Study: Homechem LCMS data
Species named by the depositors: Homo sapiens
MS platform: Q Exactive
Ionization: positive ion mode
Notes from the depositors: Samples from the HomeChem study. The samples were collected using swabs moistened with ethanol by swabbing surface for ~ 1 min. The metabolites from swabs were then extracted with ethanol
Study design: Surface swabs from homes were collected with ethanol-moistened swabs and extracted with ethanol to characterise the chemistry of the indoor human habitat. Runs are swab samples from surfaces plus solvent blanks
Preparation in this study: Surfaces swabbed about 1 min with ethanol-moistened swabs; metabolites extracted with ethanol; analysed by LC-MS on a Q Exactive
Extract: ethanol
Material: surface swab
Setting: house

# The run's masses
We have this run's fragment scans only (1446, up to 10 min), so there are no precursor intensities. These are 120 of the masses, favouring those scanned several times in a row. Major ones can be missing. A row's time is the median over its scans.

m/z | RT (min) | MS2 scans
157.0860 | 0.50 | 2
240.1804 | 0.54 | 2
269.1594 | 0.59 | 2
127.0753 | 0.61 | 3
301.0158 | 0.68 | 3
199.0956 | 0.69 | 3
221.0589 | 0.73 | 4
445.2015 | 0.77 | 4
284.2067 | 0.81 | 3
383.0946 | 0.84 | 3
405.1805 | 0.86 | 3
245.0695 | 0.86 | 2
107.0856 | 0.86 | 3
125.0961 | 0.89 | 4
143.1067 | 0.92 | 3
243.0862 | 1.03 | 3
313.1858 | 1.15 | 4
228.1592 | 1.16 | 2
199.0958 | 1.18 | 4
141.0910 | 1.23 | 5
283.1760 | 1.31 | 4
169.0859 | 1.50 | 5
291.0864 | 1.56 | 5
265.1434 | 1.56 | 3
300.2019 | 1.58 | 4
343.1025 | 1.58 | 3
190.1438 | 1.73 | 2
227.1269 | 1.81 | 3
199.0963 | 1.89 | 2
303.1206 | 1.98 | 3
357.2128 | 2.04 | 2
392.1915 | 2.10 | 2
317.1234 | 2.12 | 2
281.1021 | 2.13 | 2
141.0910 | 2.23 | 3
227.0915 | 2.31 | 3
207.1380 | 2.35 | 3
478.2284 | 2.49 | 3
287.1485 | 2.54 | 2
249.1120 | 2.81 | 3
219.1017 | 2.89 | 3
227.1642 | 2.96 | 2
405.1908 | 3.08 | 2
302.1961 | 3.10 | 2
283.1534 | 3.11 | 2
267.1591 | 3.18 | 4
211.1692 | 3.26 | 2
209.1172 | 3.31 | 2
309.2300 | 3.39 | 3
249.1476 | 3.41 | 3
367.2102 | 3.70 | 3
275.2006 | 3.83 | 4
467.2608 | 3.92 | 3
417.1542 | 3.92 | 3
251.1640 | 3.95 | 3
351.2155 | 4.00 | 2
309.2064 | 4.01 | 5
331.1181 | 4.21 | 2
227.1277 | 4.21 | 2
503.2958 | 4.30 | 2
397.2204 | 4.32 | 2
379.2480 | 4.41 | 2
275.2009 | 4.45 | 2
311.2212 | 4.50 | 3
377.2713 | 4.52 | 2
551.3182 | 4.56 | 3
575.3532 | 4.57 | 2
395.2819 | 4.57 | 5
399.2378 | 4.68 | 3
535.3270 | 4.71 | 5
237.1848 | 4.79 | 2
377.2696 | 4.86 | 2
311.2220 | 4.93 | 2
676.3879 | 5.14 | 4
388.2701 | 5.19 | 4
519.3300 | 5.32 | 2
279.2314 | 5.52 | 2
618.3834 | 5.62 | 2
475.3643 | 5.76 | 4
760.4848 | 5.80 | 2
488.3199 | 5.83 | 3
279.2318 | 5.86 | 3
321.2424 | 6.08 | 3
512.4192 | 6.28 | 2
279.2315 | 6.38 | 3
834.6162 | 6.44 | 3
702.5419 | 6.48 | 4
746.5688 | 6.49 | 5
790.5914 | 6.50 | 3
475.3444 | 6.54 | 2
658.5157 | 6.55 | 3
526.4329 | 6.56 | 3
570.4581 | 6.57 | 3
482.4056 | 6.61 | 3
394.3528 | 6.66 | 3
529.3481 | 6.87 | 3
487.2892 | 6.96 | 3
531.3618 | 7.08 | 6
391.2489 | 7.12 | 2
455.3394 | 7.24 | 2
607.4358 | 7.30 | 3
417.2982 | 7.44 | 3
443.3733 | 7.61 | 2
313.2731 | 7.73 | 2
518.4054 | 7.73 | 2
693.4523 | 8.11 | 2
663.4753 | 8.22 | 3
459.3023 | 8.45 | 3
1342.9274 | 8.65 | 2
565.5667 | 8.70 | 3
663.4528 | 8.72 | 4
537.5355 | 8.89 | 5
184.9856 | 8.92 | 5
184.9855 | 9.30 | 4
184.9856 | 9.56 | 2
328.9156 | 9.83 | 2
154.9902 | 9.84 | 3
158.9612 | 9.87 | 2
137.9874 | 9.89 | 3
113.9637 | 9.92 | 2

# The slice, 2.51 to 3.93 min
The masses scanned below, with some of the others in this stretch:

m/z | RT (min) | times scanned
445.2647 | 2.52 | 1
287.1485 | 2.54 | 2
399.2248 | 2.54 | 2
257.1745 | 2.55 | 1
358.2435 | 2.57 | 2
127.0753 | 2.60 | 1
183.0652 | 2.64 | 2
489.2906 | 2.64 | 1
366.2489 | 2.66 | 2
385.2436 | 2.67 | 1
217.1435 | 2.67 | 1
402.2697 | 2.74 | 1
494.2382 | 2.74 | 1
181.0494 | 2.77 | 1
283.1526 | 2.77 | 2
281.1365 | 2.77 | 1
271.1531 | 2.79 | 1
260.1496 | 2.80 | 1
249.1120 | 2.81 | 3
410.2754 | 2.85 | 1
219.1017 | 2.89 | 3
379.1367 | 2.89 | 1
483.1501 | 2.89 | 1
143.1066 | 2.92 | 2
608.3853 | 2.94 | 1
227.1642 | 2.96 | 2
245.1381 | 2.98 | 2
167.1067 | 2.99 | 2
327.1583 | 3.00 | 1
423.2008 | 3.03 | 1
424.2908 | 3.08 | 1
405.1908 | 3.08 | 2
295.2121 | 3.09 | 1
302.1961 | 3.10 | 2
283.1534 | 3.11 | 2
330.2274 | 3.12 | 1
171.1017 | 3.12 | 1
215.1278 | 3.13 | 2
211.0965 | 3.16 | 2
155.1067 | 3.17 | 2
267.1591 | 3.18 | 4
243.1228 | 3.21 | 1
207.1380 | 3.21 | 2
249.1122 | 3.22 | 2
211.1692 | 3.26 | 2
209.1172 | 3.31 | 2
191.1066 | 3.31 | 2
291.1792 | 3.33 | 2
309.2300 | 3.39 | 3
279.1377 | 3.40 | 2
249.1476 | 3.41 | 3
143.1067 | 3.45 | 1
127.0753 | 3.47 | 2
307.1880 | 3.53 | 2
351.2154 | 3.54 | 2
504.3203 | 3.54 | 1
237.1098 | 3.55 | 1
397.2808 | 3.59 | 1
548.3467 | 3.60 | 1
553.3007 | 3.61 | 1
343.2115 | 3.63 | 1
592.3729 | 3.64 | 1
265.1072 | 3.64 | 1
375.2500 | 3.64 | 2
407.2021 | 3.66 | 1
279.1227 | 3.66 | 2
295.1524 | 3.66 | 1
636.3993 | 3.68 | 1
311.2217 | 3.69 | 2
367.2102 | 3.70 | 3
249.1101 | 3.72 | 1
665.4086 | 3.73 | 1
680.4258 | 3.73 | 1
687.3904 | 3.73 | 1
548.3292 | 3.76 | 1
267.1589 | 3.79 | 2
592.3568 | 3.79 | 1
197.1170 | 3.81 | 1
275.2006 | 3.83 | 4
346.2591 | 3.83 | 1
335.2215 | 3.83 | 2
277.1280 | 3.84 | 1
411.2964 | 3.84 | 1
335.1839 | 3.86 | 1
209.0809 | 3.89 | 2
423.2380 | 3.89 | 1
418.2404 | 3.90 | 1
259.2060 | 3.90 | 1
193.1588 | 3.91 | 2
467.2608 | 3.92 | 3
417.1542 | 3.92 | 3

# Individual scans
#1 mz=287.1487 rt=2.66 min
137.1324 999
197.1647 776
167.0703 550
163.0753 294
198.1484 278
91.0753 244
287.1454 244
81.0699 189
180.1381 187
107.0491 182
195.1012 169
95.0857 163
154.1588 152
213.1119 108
Tentatively COc1cc(CCCO)cc(OC)c1OC(CO)CO (C14H22O6, [M+H]+). This scan alone may not settle the call. Estimated probability 0.59.
Candidates for C14H22O6 [M+H]+, with the chance of each:
- COc1cc(CCCO)cc(OC)c1OC(CO)CO (59%)
- none of these (41%)
Fragment ions:
- 213.1119 C11H17O4+ (C3H6O2 lost)
- 195.1012 C11H15O3+ (C3H8O3 lost)
- 167.0703 C9H11O3+ (C5H12O3 lost)
- 137.1324 C10H17+ (C4H6O6 lost)
- 107.0491 C7H7O+ (C7H16O5 lost)
- 95.0857 C7H11+ (C7H12O6 lost)
- 91.0753 C4H11O2+ (C10H12O4 lost)
- 81.0699 C6H9+

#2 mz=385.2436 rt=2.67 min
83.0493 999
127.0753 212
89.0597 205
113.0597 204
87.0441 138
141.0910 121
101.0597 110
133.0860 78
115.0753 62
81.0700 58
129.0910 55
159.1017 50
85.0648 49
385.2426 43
C17H37O9+; most likely C17H36O9 as [M+H]+. No structure assigned. Estimated probability 0.84.
Fragment ions:
- 385.2426 C17H37O9+ (precursor)
- 159.1017 C8H15O3+
- 141.0910 C8H13O2+
- 133.0860 C6H13O3+
- 129.0910 C7H13O2+
- 127.0753 C7H11O2+
- 115.0753 C6H11O2+
- 113.0597 C6H9O2+
- 101.0597 C5H9O2+
- 89.0597 C4H9O2+
- 87.0441 C4H7O2+
- 85.0648 C5H9O+
- 83.0493 C5H7O+
- 81.0700 C6H9+

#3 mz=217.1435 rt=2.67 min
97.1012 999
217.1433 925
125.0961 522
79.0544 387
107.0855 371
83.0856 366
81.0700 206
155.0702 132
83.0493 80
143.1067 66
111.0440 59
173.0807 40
A weak lead: MG 8:0;O, C11H22O5, [M+H-H2O]+. Estimated probability 0.70.
Fragment ions:
- 217.1433 C11H21O4+ (precursor)
- 173.0807 C8H13O4+ (C3H8 lost)
- 155.0702 C8H11O3+
- 143.1067 C8H15O2+ (C3H6O2 lost)
- 125.0961 C8H13O+ (C3H8O3 lost)
- 111.0440 C6H7O2+
- 107.0855 C8H11+
- 97.1012 C7H13+ (C4H8O4 lost)
- 83.0856 C6H11+ (C5H10O4 lost)
- 83.0493 C5H7O+ (C6H14O3 lost)
- 81.0700 C6H9+ (C5H12O4 lost)
- 79.0544 C6H7+

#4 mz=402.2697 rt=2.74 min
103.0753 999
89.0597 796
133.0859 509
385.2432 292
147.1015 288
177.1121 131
Appears at about the same time as scan 2, and the two masses fit one molecule, C17H36O9, as [M+H]+ there and [M+NH4]+ here. Likely COCCOCCOCCOCCOCCOCCOCCOCCO (C17H36O9, [M+NH4]+). Estimated probability 0.77. Likely class: Organooxygen compounds.
Candidates for C17H36O9 [M+NH4]+, with the chance of each:
- COCCOCCOCCOCCOCCOCCOCCOCCO (77%)
- none of these (23%)
Fragment ions:
- 385.2432 C17H37O9+ (NH3 lost)
- 177.1121 C8H17O4+
- 147.1015 C7H15O3+ from *CCOCCOCCOC
- 133.0859 C6H13O3+
- 103.0753 C5H11O2+ from *CCOCCOC
- 89.0597 C4H9O2+

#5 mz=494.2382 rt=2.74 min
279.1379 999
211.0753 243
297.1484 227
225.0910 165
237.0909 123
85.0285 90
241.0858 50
C25H36NO9+; most likely C25H32O9 as [M+NH4]+. No structure assigned. Some main peaks are unassigned, so the spectrum may be mixed.

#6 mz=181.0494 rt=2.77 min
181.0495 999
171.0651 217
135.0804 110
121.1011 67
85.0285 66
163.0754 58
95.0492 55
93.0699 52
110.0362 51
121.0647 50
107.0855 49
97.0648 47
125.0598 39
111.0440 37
The ion is C9H9O4+. Estimated probability 0.99.
Fragment ions:
- 181.0495 C9H9O4+ (precursor)
- 125.0598 C7H9O2+ (C2O2 lost)
- 111.0440 C6H7O2+ (C3H2O2 lost)
- 110.0362 C6H6O2+•
- 97.0648 C6H9O+ (C3O3 lost)
- 95.0492 C6H7O+ (C3H2O3 lost)
- 93.0699 C7H9+ (C2O4 lost)
- 85.0285 C4H5O2+ (C5H4O2 lost)

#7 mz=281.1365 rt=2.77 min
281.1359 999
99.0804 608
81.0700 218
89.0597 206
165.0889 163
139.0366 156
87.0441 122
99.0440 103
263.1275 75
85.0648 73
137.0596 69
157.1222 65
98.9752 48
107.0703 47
C13H22NaO5+; most likely C13H22O5 as [M+Na]+. No structure assigned. This scan alone may not settle the call. Estimated probability 0.71.
Fragment ions:
- 281.1359 C13H22NaO5+ (precursor)
- 165.0889 C8H14NaO2+ (C5H8O3 lost)
- 157.1222 C9H17O2+ (C4H5NaO3 lost)
- 139.0366 C5H8NaO3+ (C8H14O2 lost)
- 137.0596 C8H9O2+
- 107.0703 C4H11O3+ (C9H11NaO2 lost)
- 99.0804 C6H11O+ (C7H11NaO4 lost)
- 99.0440 C5H7O2+ (C8H15NaO3 lost)
- 89.0597 C4H9O2+ (C9H13NaO3 lost)
- 87.0441 C4H7O2+ (C9H15NaO3 lost)
- 85.0648 C5H9O+ (C8H13NaO4 lost)
- 81.0700 C6H9+

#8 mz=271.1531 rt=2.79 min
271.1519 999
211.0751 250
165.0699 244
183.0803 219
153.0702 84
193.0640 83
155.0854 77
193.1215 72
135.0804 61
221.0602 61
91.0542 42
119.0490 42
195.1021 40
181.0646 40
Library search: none. No confident formula. Low-mass fragments fit 155.0854 C12H11+, 153.0702 C12H9+, 135.0804 C9H11O+, 91.0542 C7H7+. Possible markers: 91.0542 (benzyl or tropylium).

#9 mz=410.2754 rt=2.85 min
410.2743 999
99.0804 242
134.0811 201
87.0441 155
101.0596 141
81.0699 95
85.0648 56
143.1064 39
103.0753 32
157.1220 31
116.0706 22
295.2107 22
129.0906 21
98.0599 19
Tentative composition C19H40NO8+. Estimated probability 0.59.
Fragment ions:
- 410.2743 C19H40NO8+ (precursor)
- 295.2107 C14H31O6+ (C5H9NO2 lost)
- 157.1220 C9H17O2+
- 143.1064 C8H15O2+
- 134.0811 C5H12NO3+
- 129.0906 C7H13O2+
- 116.0706 C5H10NO2+
- 103.0753 C5H11O2+
- 101.0596 C5H9O2+
- 99.0804 C6H11O+
- 98.0599 C5H8NO+
- 87.0441 C4H7O2+
- 85.0648 C5H9O+
- 81.0699 C6H9+

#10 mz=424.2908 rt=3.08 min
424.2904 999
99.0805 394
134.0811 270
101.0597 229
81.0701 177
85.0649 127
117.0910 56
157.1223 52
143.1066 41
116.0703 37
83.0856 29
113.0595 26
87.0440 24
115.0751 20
Formula only (level 4): ion C20H42NO8+; adduct uncertain.
Fragment ions:
- 424.2904 C20H42NO8+ (precursor)
- 157.1223 C9H17O2+
- 143.1066 C8H15O2+
- 134.0811 C5H12NO3+
- 117.0910 C6H13O2+
- 116.0703 C5H10NO2+
- 115.0751 C6H11O2+
- 113.0595 C6H9O2+
- 101.0597 C5H9O2+
- 99.0805 C6H11O+
- 87.0440 C4H7O2+
- 85.0649 C5H9O+
- 83.0856 C6H11+
- 81.0701 C6H9+

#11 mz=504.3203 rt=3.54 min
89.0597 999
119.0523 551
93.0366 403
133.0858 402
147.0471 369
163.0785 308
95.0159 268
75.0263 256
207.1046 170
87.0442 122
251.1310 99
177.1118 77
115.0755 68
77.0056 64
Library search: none. No confident formula. Low-mass fragments fit 133.0858 C6H13O3+, 115.0755 C6H11O2+, 89.0597 C4H9O2+, 87.0442 C4H7O2+. Possible markers: 133.0858 (polyethylene glycol unit), 89.0597 (polyethylene glycol unit).

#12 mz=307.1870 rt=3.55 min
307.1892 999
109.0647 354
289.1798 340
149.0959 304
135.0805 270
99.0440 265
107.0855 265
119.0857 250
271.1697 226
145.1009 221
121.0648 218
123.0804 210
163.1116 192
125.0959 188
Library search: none. No confident formula. Low-mass fragments fit 125.0959 C8H13O+, 123.0804 C8H11O+, 109.0647 C7H9O+, 107.0855 C8H11+, 99.0440 C5H7O2+.

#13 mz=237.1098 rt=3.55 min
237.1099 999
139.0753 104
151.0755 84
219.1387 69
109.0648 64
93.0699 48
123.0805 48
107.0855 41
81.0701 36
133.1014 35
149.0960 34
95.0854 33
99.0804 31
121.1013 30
C11H18NaO4+; most likely C11H18O4 as [M+Na]+. No structure assigned. Another ion of the same compound would help confirm this. Estimated probability 0.88.
Fragment ions:
- 237.1099 C11H18NaO4+ (precursor)
- 151.0755 C9H11O2+
- 149.0960 C10H13O+
- 139.0753 C8H11O2+ (C3H7NaO2 lost)
- 133.1014 C10H13+
- 123.0805 C8H11O+ (C3H7NaO3 lost)
- 121.1013 C9H13+ (C2H5NaO4 lost)
- 109.0648 C7H9O+ (C4H9NaO3 lost)
- 107.0855 C8H11+ (C3H7NaO4 lost)
- 99.0804 C6H11O+ (C5H7NaO3 lost)
- 95.0854 C7H11+ (C4H7NaO4 lost)
- 93.0699 C7H9+ (C4H9NaO4 lost)
- 81.0701 C6H9+ (C5H9NaO4 lost)

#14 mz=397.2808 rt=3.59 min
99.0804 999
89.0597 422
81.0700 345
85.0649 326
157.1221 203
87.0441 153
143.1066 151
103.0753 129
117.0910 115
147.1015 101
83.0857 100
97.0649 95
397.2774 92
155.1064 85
C19H41O8+; most likely C19H40O8 as [M+H]+. No structure assigned. This scan alone may not settle the call. Estimated probability 0.82.
Candidates for C19H40O8 [M+H]+, with the chance of each:
- CC(CO)OCC(C)OCC(C)OCC(C)OCC(C)OCCOCCO (in silico) (5%)
- COCC(O)COC(C)COC(C)COC(C)COC(C)COC(C)CO (5%)
- none of these (90%)
Fragment ions:
- 397.2774 C19H41O8+ (precursor)
- 157.1221 C9H17O2+
- 155.1064 C9H15O2+
- 147.1015 C7H15O3+
- 143.1066 C8H15O2+
- 117.0910 C6H13O2+
- 103.0753 C5H11O2+
- 99.0804 C6H11O+
- 97.0649 C6H9O+
- 89.0597 C4H9O2+
- 87.0441 C4H7O2+
- 85.0649 C5H9O+
- 83.0857 C6H11+
- 81.0700 C6H9+

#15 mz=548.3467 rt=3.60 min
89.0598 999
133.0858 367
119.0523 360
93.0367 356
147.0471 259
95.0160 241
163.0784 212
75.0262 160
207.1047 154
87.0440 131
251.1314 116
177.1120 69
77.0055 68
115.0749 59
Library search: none. No confident formula. Low-mass fragments fit 133.0858 C6H13O3+, 115.0749 C6H11O2+, 89.0598 C4H9O2+, 87.0440 C4H7O2+. Possible markers: 133.0858 (polyethylene glycol unit), 89.0598 (polyethylene glycol unit).

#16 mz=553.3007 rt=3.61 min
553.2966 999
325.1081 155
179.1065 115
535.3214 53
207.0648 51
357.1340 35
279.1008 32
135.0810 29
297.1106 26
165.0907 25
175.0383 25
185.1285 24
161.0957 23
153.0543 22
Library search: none. No confident formula. Low-mass fragments fit 153.0543 C8H9O3+.

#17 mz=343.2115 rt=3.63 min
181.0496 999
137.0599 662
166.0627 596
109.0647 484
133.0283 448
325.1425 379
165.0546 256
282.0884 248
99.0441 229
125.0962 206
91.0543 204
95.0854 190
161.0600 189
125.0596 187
Tentative composition C18H31O6+. Another ion of the same compound would help confirm this. Estimated probability 0.89.
Fragment ions:
- 181.0496 C9H9O4+
- 166.0627 C9H10O3+•
- 165.0546 C9H9O3+
- 161.0600 C10H9O2+
- 137.0599 C8H9O2+
- 133.0283 C8H5O2+
- 125.0962 C8H13O+
- 125.0596 C7H9O2+
- 109.0647 C7H9O+
- 99.0441 C5H7O2+
- 95.0854 C7H11+
- 91.0543 C7H7+

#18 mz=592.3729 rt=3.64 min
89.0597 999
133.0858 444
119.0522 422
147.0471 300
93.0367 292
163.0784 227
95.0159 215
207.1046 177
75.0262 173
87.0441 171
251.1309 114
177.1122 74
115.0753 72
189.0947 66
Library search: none. No confident formula. Low-mass fragments fit 133.0858 C6H13O3+, 115.0753 C6H11O2+, 89.0597 C4H9O2+, 87.0441 C4H7O2+. Possible markers: 133.0858 (polyethylene glycol unit), 89.0597 (polyethylene glycol unit).

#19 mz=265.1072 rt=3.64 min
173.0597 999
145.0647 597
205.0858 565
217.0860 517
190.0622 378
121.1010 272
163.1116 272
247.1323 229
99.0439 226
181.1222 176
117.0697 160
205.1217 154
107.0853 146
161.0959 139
The ion is C14H17O5+. This scan alone may not settle the call. Estimated probability 0.96.
Fragment ions:
- 217.0860 C13H13O3+ (CH4O2 lost)
- 205.0858 C12H13O3+ (C2H4O2 lost)
- 190.0622 C11H10O3+•
- 181.1222 C11H17O2+ (C3O3 lost)
- 173.0597 C11H9O2+ (C3H8O3 lost)
- 163.1116 C11H15O+ (C3H2O4 lost)
- 161.0959 C11H13O+ (C3H4O4 lost)
- 145.0647 C10H9O+ (C4H8O4 lost)
- 121.1010 C9H13+ (C5H4O5 lost)
- 117.0697 C9H9+ (C5H8O5 lost)
- 107.0853 C8H11+ (C6H6O5 lost)
- 99.0439 C5H7O2+ (C9H10O3 lost)

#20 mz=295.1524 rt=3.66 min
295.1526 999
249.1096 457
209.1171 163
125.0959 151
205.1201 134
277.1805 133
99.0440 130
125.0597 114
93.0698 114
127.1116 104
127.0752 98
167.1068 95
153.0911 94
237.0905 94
Tentative composition C14H24NaO5+. Another ion of the same compound would help confirm this. Estimated probability 0.72.
Fragment ions:
- 295.1526 C14H24NaO5+ (precursor)
- 249.1096 C12H18NaO4+ (C2H6O lost)
- 209.1171 C12H17O3+
- 205.1201 C11H18NaO2+ (C3H6O3 lost)
- 167.1068 C10H15O2+ (C4H9NaO3 lost)
- 153.0911 C9H13O2+ (C5H11NaO3 lost)
- 127.1116 C8H15O+ (C6H9NaO4 lost)
- 127.0752 C7H11O2+ (C7H13NaO3 lost)
- 125.0959 C8H13O+ (C6H11NaO4 lost)
- 125.0597 C7H9O2+ (C7H15NaO3 lost)
- 99.0440 C5H7O2+ (C9H17NaO3 lost)
- 93.0698 C7H9+

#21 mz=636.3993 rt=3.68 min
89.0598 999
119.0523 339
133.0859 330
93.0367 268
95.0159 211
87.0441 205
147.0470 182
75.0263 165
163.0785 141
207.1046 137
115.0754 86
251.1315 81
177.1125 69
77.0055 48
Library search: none. No confident formula. Low-mass fragments fit 133.0859 C6H13O3+, 115.0754 C6H11O2+, 89.0598 C4H9O2+, 87.0441 C4H7O2+. Possible markers: 133.0859 (polyethylene glycol unit), 89.0598 (polyethylene glycol unit).

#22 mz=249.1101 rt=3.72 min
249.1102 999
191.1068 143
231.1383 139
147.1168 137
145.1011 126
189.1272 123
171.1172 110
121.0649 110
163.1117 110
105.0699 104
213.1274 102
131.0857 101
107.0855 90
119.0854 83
C12H18NaO4+; most likely C12H18O4 as [M+Na]+. No structure assigned. Another ion of the same compound would help confirm this. Estimated probability 0.78.
Fragment ions:
- 249.1102 C12H18NaO4+ (precursor)
- 191.1068 C12H15O2+
- 163.1117 C11H15O+ (CH3NaO3 lost)
- 147.1168 C11H15+ (CH3NaO4 lost)
- 145.1011 C11H13+
- 131.0857 C10H11+
- 121.0649 C8H9O+ (C4H9NaO3 lost)
- 119.0854 C9H11+ (C3H7NaO4 lost)
- 107.0855 C8H11+ (C4H7NaO4 lost)
- 105.0699 C8H9+ (C4H9NaO4 lost)

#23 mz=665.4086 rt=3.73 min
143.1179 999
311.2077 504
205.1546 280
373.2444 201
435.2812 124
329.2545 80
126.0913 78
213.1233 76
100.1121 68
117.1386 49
Tentative composition C29H57N6O11+. Estimated probability 0.51.
Fragment ions:
- 435.2812 C19H39N4O7+
- 373.2444 C17H33N4O5+
- 329.2545 C16H33N4O3+
- 311.2077 C15H27N4O3+
- 213.1233 C10H17N2O3+
- 205.1546 C9H21N2O3+
- 143.1179 C7H15N2O+
- 126.0913 C7H12NO+
- 117.1386 C6H17N2+
- 100.1121 C6H14N+

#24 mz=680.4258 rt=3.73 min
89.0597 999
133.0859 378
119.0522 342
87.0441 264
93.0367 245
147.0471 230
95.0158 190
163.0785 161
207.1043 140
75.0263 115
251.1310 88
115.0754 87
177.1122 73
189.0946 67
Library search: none. No confident formula. Low-mass fragments fit 133.0859 C6H13O3+, 115.0754 C6H11O2+, 89.0597 C4H9O2+, 87.0441 C4H7O2+. Possible markers: 133.0859 (polyethylene glycol unit), 89.0597 (polyethylene glycol unit).

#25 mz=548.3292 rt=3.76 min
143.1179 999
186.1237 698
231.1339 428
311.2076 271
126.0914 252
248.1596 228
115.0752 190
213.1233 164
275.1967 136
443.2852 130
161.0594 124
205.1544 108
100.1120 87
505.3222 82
C24H46N5O9+; most likely C24H45N5O9 as [M+H]+. No structure assigned. Estimated probability 0.81. Likely class: Carboxylic acids and derivatives.
Fragment ions:
- 505.3222 C23H45N4O8+ (HNCO lost)
- 443.2852 C21H39N4O6+ (C3H7NO3 lost)
- 311.2076 C15H27N4O3+
- 275.1967 C13H27N2O4+
- 248.1596 C10H22N3O4+
- 231.1339 C10H19N2O4+
- 213.1233 C10H17N2O3+
- 205.1544 C9H21N2O3+
- 186.1237 C8H16N3O2+
- 161.0594 C10H9O2+
- 143.1179 C7H15N2O+
- 126.0914 C7H12NO+
- 115.0752 C6H11O2+
- 100.1120 C6H14N+

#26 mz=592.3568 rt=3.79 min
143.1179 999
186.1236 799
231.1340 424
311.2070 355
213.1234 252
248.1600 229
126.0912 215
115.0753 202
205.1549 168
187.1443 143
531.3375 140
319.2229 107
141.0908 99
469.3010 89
Tentative composition C26H50N5O10+. Estimated probability 0.59.
Fragment ions:
- 531.3375 C25H47N4O8+ (CH3NO2 lost)
- 319.2229 C15H31N2O5+
- 248.1600 C10H22N3O4+
- 231.1340 C10H19N2O4+
- 213.1234 C10H17N2O3+
- 205.1549 C9H21N2O3+
- 187.1443 C9H19N2O2+
- 186.1236 C8H16N3O2+
- 143.1179 C7H15N2O+
- 141.0908 C8H13O2+
- 126.0912 C7H12NO+
- 115.0753 C6H11O2+

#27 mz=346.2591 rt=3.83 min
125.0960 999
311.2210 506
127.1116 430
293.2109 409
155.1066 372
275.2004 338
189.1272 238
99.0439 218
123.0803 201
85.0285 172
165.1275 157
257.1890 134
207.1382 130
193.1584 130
C18H36NO5+; most likely C18H32O5 as [M+NH4]+. No structure assigned. Estimated probability 0.89.
Fragment ions:
- 311.2210 C18H31O4+ (H2O + NH3 lost)
- 293.2109 C18H29O3+ (2 H2O + NH3 lost)
- 275.2004 C18H27O2+
- 257.1890 C18H25O+
- 189.1272 C13H17O+
- 165.1275 C11H17O+
- 155.1066 C9H15O2+ (C9H21NO3 lost)
- 127.1116 C8H15O+
- 125.0960 C8H13O+
- 123.0803 C8H11O+
- 99.0439 C5H7O2+
- 85.0285 C4H5O2+

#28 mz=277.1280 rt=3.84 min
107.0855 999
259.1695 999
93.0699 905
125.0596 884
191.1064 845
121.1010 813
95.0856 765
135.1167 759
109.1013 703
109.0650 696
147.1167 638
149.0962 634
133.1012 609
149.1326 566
Likely Triethyl citrate, CCOC(=O)CC(O)(CC(=O)OCC)C(=O)OCC (C12H20O7, [M+H]+). This scan alone may not settle the call. Estimated probability 0.73.
Candidates for C12H20O7 [M+H]+, with the chance of each:
- Triethyl citrate, CCOC(=O)CC(O)(CC(=O)OCC)C(=O)OCC (73%)
- diethyl 3-hydroxy-3-(2-methoxyacetyl)pentanedioate, CCOC(=O)CC(O)(CC(=O)OCC)C(=O)COC (3%)
- none of these (24%)
Fragment ions:
- 149.0962 C10H13O+
- 147.1167 C11H15+
- 135.1167 C10H15+ (C2H6O7 lost)
- 133.1012 C10H13+
- 125.0596 C7H9O2+ (C5H12O5 lost)
- 121.1010 C9H13+ (C3H8O7 lost)
- 109.1013 C8H13+ (C4H8O7 lost)
- 109.0650 C7H9O+ (C5H12O6 lost)
- 107.0855 C8H11+ (C4H10O7 lost)
- 95.0856 C7H11+ (C5H10O7 lost)
- 93.0699 C7H9+ (C5H12O7 lost)

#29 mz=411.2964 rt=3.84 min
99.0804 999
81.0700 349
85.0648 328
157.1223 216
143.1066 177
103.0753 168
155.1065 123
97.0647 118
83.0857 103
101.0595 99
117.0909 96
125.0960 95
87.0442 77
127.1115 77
Tentative composition C20H43O8+. This scan alone may not settle the call. Estimated probability 0.55.
Fragment ions:
- 157.1223 C9H17O2+
- 155.1065 C9H15O2+
- 143.1066 C8H15O2+
- 127.1115 C8H15O+
- 125.0960 C8H13O+
- 117.0909 C6H13O2+
- 103.0753 C5H11O2+
- 101.0595 C5H9O2+
- 99.0804 C6H11O+
- 97.0647 C6H9O+
- 87.0442 C4H7O2+
- 85.0648 C5H9O+
- 83.0857 C6H11+
- 81.0700 C6H9+

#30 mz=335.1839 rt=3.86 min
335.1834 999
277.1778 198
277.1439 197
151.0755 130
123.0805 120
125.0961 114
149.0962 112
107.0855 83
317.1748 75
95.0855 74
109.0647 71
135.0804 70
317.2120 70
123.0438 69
Tentative composition C17H28NaO5+. This scan alone may not settle the call. Estimated probability 0.81.
Fragment ions:
- 335.1834 C17H28NaO5+ (precursor)
- 277.1778 C15H26NaO3+ (C2H2O2 lost)
- 151.0755 C9H11O2+ (C8H17NaO3 lost)
- 149.0962 C10H13O+ (C7H15NaO4 lost)
- 135.0804 C9H11O+
- 125.0961 C8H13O+
- 123.0805 C8H11O+
- 123.0438 C7H7O2+
- 109.0647 C7H9O+
- 107.0855 C8H11+
- 95.0855 C7H11+

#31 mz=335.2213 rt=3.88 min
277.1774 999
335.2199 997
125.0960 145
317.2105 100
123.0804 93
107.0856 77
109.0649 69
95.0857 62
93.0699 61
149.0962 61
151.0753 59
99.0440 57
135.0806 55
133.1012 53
The ion is C20H31O4+. This scan alone may not settle the call.

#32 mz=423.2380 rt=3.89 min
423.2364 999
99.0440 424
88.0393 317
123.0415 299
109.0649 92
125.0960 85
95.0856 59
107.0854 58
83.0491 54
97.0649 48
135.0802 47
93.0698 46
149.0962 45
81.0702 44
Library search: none. No confident formula. Low-mass fragments fit 149.0962 C10H13O+, 135.0802 C9H11O+, 125.0960 C8H13O+, 109.0649 C7H9O+, 107.0854 C8H11+, 99.0440 C5H7O2+, 97.0649 C6H9O+, 95.0856 C7H11+, 93.0698 C7H9+, 88.0393 C3H6NO2+, 83.0491 C5H7O+, 81.0702 C6H9+.

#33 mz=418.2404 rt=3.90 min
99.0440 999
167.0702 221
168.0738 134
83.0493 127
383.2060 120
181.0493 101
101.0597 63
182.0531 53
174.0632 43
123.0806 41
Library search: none. No confident formula. Low-mass fragments fit 101.0597 C5H9O2+, 99.0440 C5H7O2+, 83.0493 C5H7O+.

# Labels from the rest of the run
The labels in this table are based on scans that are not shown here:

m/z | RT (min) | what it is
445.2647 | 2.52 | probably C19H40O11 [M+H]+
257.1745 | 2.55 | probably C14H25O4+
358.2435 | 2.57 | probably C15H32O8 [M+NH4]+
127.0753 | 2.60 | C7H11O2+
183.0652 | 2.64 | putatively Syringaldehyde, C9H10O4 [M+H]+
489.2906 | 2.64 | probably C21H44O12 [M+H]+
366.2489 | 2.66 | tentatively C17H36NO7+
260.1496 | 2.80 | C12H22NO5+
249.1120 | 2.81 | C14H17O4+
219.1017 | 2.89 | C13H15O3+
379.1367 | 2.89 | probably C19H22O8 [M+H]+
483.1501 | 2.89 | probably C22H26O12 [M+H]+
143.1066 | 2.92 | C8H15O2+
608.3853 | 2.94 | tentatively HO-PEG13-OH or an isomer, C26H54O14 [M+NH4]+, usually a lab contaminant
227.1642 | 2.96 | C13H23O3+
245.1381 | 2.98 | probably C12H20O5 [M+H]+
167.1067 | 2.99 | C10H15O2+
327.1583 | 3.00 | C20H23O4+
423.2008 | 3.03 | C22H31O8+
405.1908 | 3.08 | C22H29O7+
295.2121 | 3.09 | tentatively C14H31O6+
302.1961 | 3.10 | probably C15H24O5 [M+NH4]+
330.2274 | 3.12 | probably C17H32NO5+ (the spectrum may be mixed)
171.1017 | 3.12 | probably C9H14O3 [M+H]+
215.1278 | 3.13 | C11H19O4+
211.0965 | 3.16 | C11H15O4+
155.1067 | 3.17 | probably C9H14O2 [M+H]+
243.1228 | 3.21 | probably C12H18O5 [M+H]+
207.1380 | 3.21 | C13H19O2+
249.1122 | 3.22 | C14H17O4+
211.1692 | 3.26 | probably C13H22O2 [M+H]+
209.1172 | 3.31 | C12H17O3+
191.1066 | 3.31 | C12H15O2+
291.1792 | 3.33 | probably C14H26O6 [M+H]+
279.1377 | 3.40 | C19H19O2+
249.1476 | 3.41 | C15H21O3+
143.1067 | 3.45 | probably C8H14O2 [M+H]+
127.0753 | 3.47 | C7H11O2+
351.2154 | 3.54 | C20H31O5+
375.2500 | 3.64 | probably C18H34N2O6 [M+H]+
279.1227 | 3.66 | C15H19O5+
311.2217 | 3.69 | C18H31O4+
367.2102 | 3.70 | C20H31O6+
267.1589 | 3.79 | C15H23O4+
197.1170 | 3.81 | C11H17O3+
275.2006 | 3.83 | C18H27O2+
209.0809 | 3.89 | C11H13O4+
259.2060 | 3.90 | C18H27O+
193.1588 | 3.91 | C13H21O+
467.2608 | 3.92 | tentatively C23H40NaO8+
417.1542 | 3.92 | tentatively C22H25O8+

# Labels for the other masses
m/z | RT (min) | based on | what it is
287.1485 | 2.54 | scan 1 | tentatively COc1cc(CCCO)cc(OC)c1OC(CO)CO, C14H22O6 [M+H]+
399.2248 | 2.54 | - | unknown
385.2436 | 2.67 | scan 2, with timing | probably [M+H]+ of the molecule that gives 402.2697 (likely COCCOCCOCCOCCOCCOCCOCCOCCO), usually a lab contaminant
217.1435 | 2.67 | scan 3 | tentatively MG 8:0;O, C11H22O5 [M+H-H2O]+
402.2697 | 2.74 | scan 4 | likely COCCOCCOCCOCCOCCOCCOCCOCCO, C17H36O9 [M+NH4]+, usually a lab contaminant
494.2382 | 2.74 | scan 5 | probably C25H32O9 [M+NH4]+ (the spectrum may be mixed)
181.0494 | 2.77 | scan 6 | C9H9O4+
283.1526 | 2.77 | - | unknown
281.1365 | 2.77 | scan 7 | probably C13H22O5 [M+Na]+
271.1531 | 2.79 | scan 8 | unknown
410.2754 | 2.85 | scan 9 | tentatively C19H40NO8+
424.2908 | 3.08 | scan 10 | C20H42NO8+
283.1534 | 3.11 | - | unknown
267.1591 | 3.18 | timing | probably [M+H-H2O]+ of the molecule that gives 302.1961 (C15H24O5)
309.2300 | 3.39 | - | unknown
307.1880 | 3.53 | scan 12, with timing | probably [2M+Na]+ of the molecule that gives 143.1067 (C8H14O2)
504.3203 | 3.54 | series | likely a PEG-type polymer or detergent, one of a series 44.026 Da apart in neutral mass
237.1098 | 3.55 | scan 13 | probably C11H18O4 [M+Na]+
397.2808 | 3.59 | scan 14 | probably C19H40O8 [M+H]+
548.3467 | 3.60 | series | likely a PEG-type polymer or detergent, one of a series 44.026 Da apart in neutral mass
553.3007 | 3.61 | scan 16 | unknown
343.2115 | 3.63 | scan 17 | tentatively C18H31O6+
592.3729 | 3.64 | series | likely a PEG-type polymer or detergent, one of a series 44.026 Da apart in neutral mass
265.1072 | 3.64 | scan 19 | probably C14H17O5+
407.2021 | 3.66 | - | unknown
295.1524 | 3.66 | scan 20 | tentatively C14H24NaO5+
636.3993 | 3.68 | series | likely a PEG-type polymer or detergent, one of a series 44.026 Da apart in neutral mass
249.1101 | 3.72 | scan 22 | probably C12H18O4 [M+Na]+
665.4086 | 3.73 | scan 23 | tentatively C29H57N6O11+
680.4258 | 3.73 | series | likely a PEG-type polymer or detergent, one of a series 44.026 Da apart in neutral mass
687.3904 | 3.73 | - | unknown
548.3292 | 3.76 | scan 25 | probably C24H45N5O9 [M+H]+
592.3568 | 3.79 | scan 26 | tentatively C26H50N5O10+
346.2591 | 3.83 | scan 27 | probably C18H32O5 [M+NH4]+
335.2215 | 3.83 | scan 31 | probably C20H31O4+
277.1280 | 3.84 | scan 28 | likely Triethyl citrate, C12H20O7 [M+H]+, usually a lab contaminant
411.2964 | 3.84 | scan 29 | tentatively C20H43O8+
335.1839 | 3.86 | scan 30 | tentatively C17H28NaO5+
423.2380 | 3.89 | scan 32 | unknown
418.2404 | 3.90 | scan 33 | unknown

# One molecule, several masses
- At 2.74 min, 2 masses probably come from one molecule, likely COCCOCCOCCOCCOCCOCCOCCOCCO (C17H36O9), usually a lab contaminant: 402.2697 [M+NH4]+ and 385.2436 [M+H]+.
- At 3.10 min, 2 masses probably come from one molecule, C15H24O5: 302.1961 [M+NH4]+ and 267.1591 [M+H-H2O]+.
- At 3.45 min, 2 masses probably come from one molecule, C8H14O2: 143.1067 [M+H]+ and 307.1880 [2M+Na]+.